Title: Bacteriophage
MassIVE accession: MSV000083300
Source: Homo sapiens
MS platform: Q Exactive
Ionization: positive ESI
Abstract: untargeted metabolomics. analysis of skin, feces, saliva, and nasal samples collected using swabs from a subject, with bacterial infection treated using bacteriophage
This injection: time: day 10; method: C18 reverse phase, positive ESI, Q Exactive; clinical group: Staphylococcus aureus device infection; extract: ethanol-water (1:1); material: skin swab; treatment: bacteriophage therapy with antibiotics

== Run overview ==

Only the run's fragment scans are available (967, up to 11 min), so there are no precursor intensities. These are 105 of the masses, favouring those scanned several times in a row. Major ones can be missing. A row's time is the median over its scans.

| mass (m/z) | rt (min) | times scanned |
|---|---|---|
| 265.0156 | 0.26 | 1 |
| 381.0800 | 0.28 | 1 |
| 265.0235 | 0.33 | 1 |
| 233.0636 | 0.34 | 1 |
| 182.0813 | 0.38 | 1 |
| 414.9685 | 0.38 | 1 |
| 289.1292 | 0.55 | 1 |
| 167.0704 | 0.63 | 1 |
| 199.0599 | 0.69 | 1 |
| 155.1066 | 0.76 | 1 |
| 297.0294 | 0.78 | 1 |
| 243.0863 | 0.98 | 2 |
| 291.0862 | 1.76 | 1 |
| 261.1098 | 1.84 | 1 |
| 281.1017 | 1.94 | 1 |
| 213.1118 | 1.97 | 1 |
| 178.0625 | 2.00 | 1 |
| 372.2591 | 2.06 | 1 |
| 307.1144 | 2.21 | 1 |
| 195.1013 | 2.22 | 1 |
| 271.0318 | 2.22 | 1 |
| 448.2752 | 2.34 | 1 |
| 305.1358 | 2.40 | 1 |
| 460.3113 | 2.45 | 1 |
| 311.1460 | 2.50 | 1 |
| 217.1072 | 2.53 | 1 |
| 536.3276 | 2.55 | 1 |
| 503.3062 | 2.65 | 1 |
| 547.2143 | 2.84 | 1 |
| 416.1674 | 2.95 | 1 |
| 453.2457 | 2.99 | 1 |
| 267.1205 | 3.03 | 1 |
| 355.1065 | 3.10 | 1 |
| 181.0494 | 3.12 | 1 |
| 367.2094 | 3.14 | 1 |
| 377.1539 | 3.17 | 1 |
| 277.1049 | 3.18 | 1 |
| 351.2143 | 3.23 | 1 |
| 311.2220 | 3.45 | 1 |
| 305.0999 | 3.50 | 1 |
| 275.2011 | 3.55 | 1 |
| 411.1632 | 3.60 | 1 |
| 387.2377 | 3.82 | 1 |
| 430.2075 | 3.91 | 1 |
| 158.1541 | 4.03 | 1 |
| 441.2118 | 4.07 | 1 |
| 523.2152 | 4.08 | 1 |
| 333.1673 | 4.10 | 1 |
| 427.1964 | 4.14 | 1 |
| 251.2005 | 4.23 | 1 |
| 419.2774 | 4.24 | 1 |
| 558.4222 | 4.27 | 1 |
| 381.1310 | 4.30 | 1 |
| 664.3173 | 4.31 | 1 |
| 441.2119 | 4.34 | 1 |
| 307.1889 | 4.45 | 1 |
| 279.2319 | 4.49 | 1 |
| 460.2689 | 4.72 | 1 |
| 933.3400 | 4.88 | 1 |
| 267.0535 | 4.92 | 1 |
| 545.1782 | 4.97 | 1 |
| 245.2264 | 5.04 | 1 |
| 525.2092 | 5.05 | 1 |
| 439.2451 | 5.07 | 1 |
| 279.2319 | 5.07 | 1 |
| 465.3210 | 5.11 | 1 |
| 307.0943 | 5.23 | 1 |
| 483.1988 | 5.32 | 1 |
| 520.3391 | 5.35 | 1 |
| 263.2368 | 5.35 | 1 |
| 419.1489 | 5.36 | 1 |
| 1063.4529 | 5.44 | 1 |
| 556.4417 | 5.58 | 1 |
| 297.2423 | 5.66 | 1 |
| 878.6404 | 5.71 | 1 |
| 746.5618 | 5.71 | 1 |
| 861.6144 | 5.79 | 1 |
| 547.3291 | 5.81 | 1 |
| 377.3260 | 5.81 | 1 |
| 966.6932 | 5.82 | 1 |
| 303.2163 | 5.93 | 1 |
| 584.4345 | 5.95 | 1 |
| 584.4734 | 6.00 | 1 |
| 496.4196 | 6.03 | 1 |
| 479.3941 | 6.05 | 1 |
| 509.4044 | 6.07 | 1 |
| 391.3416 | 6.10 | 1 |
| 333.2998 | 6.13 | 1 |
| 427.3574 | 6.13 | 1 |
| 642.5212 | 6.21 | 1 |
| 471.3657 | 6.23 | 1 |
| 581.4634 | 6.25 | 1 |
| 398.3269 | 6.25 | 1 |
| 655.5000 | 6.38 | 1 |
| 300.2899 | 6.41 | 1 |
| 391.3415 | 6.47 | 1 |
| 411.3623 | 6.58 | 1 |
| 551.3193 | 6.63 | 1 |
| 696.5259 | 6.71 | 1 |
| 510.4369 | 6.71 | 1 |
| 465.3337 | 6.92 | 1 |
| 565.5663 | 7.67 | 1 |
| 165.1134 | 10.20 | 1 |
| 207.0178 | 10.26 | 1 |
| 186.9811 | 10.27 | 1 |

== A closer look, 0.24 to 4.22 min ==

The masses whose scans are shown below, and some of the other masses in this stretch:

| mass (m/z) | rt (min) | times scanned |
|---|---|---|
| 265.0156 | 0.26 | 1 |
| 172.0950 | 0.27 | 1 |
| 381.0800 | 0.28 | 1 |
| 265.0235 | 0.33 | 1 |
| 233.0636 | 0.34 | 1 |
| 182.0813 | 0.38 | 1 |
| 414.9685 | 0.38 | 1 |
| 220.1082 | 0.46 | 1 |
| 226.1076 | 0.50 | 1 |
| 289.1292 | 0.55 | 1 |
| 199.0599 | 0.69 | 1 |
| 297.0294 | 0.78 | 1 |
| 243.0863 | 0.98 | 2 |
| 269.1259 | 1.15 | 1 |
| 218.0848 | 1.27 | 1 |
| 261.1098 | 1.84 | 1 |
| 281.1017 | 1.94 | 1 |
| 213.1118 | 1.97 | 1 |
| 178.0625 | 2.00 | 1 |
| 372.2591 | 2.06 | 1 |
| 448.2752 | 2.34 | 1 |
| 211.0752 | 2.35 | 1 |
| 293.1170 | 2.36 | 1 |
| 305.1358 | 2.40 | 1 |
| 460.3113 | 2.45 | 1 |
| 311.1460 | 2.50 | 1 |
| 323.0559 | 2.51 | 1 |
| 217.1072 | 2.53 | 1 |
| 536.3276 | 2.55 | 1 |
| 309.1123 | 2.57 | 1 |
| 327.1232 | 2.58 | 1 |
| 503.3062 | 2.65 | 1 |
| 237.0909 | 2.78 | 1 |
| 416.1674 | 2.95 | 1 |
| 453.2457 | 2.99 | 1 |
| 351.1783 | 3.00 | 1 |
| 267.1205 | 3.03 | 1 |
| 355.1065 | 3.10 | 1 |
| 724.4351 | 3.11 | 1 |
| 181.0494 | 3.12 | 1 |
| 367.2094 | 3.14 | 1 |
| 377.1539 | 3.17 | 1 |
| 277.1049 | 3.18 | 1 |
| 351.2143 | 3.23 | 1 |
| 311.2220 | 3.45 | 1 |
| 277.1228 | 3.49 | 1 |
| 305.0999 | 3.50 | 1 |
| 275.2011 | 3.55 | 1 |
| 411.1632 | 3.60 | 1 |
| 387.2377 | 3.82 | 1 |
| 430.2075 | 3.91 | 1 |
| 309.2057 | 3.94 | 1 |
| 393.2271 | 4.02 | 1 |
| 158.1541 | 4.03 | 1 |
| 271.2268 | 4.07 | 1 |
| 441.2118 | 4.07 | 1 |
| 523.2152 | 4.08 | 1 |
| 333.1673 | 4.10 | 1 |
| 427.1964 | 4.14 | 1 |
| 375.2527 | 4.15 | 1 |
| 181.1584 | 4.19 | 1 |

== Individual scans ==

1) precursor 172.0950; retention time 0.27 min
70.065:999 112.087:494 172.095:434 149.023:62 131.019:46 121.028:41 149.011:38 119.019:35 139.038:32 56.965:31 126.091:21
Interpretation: By mass alone: 112.087 C5H10N3+. No confident formula. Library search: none.

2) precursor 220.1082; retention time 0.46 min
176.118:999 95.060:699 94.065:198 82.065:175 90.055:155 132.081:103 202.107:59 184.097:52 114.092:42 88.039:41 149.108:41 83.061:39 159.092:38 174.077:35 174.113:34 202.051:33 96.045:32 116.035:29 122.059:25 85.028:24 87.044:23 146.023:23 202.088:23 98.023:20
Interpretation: Likely formula C11H13N3O2 ([M+H]+, ion C11H14N3O2+).

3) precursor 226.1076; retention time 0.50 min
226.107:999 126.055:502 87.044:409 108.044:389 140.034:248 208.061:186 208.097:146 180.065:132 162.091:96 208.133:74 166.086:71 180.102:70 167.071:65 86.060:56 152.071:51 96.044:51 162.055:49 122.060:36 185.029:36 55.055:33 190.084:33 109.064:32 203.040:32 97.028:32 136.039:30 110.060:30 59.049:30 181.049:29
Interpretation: Likely formula C11H15NO4 ([M+H]+, ion C11H16NO4+).

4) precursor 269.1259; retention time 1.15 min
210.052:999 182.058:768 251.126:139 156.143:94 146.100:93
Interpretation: Precursor loses C3H9N to 210.052. Assigned ions: 210.052 C11H9NNaO2+, 182.058 C10H9NNaO+. Likely formula C14H18N2O2 ([M+Na]+, ion C14H18N2NaO2+).

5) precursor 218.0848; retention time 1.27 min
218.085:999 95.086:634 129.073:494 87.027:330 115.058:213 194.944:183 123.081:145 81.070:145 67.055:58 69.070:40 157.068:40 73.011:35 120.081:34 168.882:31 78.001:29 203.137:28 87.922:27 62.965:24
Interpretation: Ion formula C9H16NO3S+; adduct and structure open.

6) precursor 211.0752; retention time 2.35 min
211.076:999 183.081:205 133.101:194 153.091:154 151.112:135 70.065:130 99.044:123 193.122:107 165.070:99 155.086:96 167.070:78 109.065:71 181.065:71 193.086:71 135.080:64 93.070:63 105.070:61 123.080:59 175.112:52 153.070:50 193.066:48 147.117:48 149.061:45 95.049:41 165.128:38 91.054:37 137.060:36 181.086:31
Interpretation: Precursor loses H2O to 193.066, CO to 183.081, CH2O to 181.065, CH2O2 to 165.070. By mass alone: 155.086 C12H11+, 135.080 C9H11O+, 133.101 C10H13+, 109.065 C7H9O+, 70.065 C4H8N+. Commonly read as 70.065 (proline immonium), though other structures fit. No confident formula. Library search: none.

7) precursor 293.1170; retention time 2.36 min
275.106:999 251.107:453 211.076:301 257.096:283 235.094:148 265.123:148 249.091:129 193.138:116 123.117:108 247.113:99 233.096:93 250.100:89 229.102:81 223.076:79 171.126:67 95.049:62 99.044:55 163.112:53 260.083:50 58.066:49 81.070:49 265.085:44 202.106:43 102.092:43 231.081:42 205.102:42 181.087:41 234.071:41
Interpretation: Precursor loses H2O to 275.106, CO to 265.123, 2 H2O to 257.096, C2H2O to 251.107. Ion formula C19H17O3+; adduct and structure open.

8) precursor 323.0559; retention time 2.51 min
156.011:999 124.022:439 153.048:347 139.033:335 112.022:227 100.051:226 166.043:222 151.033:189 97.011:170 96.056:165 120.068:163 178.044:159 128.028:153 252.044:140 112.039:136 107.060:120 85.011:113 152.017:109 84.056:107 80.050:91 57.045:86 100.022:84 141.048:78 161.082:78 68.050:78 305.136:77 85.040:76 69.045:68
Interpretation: Tentatively O=C(Cn1cnnn1)NC1C(=O)N2C3=C(COC3=O)CSC12 or a related isomer (C11H10N6O4S, [M+H]+).
Possible structures (probability):
O=C(Cn1cnnn1)NC1C(=O)N2C3=C(COC3=O)CSC12 as [M+H]+, p=40%
O=C(Cn1cnnn1)NC1C(=O)N2C(C(=O)O)=C(CO)CSC12 as [M+H-H2O]+, p=3%
not listed, p=57%

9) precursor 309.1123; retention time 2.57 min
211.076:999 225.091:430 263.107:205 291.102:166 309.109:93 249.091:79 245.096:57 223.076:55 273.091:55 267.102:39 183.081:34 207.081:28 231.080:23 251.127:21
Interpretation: Ion formula C19H17O4+; adduct and structure open.

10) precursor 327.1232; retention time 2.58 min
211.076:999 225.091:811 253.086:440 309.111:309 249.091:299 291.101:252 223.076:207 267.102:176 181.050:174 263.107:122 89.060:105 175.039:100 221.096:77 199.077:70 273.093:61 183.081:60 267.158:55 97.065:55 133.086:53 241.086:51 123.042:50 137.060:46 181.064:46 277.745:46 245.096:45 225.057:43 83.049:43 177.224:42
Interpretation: Assigned ions: 291.101 C19H15O3+, 253.086 C16H13O3+, 249.091 C17H13O2+, 225.091 C15H13O2+, 223.076 C15H11O2+, 211.076 C14H11O2+. Ion formula C19H19O5+; adduct and structure open.

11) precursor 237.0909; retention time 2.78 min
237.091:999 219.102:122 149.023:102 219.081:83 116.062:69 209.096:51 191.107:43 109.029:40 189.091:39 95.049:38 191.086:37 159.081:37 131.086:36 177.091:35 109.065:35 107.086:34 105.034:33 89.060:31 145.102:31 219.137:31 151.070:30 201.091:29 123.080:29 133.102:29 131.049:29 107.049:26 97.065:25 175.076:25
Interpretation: Precursor loses H2O to 219.081, CO to 209.096, CH2O2 to 191.086. Ion formula probably C16H13O2+.

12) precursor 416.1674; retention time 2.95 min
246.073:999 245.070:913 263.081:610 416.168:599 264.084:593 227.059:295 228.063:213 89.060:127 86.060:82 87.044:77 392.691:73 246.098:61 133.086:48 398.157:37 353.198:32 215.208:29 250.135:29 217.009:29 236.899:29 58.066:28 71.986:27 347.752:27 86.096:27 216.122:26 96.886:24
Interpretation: By mass alone: 89.060 C4H9O2+, 87.044 C4H7O2+, 86.060 C4H8NO+. No confident formula. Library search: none.

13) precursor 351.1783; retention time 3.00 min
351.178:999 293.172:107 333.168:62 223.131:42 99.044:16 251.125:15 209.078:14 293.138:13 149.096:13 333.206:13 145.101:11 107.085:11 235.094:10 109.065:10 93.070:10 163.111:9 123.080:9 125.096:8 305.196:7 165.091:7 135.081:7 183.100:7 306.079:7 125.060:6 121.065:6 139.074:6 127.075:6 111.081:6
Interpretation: Assigned ions: 333.168 C17H26NaO5+, 293.172 C15H26NaO4+, 223.131 C11H20NaO3+, 99.044 C5H7O2+. Likely formula C17H28O6 ([M+Na]+, ion C17H28NaO6+).

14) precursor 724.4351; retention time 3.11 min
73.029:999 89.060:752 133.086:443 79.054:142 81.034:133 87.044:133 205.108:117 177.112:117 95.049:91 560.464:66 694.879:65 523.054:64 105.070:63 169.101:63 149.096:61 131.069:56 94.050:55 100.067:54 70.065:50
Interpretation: Likely formula C31H62O17 ([M+NH4]+, ion C31H66NO17+). Class: Carboxylic acids and derivatives.
Possible structures for C31H62O17 [M+NH4]+ (probability):
O=C(O)CCOCCOCCOCCOCCOCCOCCOCCOCCOCCOCCOCCOCCOCCOCCO, p=15%
O=COCCOCCOCCOCCOCCOCCOCCOCCOCCOCCOCCOCCOCCOCCOCCO (in silico), p=10%
COC(=O)COCCOCCOCCOCCOCCOCCOCCOCCOCCOCCOCCOCCOCCOCCO, p=8%
not listed, p=67%

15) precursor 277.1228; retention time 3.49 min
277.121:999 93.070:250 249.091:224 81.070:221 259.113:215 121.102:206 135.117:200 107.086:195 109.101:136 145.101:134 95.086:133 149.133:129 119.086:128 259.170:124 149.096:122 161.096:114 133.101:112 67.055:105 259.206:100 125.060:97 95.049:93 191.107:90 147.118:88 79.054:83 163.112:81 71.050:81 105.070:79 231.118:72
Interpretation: Precursor loses H2O to 259.113, C2H4 to 249.091, CH2O2 to 231.118. Ion formula C19H17O2+; adduct and structure open. This scan alone may not settle the call.

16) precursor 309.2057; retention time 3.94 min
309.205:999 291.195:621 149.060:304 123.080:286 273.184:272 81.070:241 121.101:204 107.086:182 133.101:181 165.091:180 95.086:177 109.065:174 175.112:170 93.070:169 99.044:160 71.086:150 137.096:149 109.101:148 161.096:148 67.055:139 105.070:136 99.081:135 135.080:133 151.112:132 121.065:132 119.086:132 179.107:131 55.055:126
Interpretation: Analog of FA 18:3;O; mass difference +13.9793, +O -H2. 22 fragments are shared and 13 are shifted. Formula C18H28O4, [M+H]+. The link is tentative.

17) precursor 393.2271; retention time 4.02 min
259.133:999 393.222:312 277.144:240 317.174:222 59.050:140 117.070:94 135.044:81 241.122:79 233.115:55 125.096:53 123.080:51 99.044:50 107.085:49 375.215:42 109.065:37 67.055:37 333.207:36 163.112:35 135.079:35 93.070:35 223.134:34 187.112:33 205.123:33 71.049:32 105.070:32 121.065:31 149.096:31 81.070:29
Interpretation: Precursor ion composition C22H33O6+; no structure assigned.

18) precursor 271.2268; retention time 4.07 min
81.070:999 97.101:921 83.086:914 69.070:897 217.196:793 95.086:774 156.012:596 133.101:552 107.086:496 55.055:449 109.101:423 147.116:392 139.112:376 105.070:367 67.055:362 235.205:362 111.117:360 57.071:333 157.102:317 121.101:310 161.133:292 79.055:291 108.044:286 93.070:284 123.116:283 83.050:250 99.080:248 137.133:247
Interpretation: Peaks explained: 97.101 C7H13+, 83.086 C6H11+, 81.070 C6H9+, 69.070 C5H9+. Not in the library, but it fragments like FA 18:2;O offset by -26.0157 = -C2H2. (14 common, 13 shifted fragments) Likely C16H30O3, observed as [M+H]+. The link is tentative.

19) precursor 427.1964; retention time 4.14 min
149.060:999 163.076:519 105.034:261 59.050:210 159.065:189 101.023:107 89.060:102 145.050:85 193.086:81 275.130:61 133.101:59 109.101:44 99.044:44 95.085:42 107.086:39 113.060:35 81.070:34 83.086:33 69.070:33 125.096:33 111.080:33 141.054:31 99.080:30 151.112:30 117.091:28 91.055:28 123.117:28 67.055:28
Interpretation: Ion formula probably C21H31O9+. This ion alone may not settle the call.

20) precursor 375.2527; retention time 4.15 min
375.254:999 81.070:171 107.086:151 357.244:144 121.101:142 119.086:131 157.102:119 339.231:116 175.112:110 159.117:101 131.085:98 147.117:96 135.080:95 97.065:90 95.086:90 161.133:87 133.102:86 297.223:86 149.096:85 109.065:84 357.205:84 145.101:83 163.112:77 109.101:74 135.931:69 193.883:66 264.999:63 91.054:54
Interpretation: Assigned ions: 357.244 C23H33O3+, 121.101 C9H13+, 107.086 C8H11+, 81.070 C6H9+. Ion formula C23H35O4+; adduct and structure open.

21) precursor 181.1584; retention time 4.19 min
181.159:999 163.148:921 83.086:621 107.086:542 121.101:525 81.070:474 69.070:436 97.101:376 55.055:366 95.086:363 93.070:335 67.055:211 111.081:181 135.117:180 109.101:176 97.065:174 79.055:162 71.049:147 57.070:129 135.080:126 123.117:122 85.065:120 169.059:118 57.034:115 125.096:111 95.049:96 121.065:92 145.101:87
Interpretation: Ion formula C12H21O+; adduct and structure open.

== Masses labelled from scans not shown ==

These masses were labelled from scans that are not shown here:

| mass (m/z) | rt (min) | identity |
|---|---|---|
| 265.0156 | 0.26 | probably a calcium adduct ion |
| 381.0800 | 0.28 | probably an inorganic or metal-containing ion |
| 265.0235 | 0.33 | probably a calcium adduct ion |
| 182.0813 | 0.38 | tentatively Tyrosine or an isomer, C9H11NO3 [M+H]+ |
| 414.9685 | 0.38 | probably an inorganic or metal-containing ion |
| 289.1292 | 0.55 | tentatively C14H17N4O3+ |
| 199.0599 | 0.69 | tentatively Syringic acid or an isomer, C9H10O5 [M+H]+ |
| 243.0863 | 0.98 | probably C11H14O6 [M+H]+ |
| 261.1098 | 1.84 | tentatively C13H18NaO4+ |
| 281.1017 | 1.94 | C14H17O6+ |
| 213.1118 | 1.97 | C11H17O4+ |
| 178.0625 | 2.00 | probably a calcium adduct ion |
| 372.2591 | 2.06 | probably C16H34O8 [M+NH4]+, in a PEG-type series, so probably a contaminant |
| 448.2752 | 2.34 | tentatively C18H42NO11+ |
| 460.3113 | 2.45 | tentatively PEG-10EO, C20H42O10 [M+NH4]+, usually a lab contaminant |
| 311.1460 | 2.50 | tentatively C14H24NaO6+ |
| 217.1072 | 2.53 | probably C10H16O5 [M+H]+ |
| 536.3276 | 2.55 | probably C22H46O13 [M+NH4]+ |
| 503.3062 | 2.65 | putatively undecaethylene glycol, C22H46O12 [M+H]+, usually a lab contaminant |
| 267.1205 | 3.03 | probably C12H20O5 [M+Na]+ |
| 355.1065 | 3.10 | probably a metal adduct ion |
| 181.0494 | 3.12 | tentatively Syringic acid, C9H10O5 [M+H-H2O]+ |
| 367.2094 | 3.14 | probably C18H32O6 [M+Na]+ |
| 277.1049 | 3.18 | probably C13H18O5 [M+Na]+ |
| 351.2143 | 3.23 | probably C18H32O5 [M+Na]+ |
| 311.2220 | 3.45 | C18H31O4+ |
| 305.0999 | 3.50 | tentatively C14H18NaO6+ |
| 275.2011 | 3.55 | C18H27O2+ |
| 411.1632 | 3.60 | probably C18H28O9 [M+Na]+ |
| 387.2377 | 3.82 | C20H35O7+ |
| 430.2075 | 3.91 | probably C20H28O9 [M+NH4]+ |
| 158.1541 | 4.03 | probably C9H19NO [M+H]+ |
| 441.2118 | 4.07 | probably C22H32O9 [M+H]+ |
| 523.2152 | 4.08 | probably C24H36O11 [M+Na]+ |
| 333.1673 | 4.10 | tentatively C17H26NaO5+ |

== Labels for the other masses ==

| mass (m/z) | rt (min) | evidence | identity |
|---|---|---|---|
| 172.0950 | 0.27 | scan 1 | no label |
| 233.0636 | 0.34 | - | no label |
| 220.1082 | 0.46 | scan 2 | probably C11H13N3O2 [M+H]+ |
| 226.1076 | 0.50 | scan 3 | probably C11H15NO4 [M+H]+ |
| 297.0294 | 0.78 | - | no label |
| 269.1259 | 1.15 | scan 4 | probably C14H18N2O2 [M+Na]+ |
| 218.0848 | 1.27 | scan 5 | C9H16NO3S+ |
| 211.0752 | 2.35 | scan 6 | no label |
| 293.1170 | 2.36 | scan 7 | probably C19H17O3+ |
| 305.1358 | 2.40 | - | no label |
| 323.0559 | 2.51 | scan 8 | tentatively O=C(Cn1cnnn1)NC1C(=O)N2C3=C(COC3=O)CSC12 or an isomer, C11H10N6O4S [M+H]+ |
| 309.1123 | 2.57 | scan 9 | C19H17O4+ |
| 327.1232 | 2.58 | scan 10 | C19H19O5+ |
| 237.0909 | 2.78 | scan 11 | tentatively C16H13O2+ |
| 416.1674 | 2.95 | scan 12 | no label |
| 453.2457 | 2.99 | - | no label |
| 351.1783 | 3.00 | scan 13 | probably C17H28O6 [M+Na]+ |
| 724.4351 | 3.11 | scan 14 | probably C31H62O17 [M+NH4]+ |
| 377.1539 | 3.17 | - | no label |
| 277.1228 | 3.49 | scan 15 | probably C19H17O2+ |
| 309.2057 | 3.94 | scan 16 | probably C18H28O4 [M+H]+ |
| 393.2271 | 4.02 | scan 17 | C22H33O6+ |
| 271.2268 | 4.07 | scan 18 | probably C16H30O3 [M+H]+ |
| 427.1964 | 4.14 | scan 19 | tentatively C21H31O9+ |
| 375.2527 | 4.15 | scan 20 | C23H35O4+ |
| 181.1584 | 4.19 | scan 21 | C12H21O+ |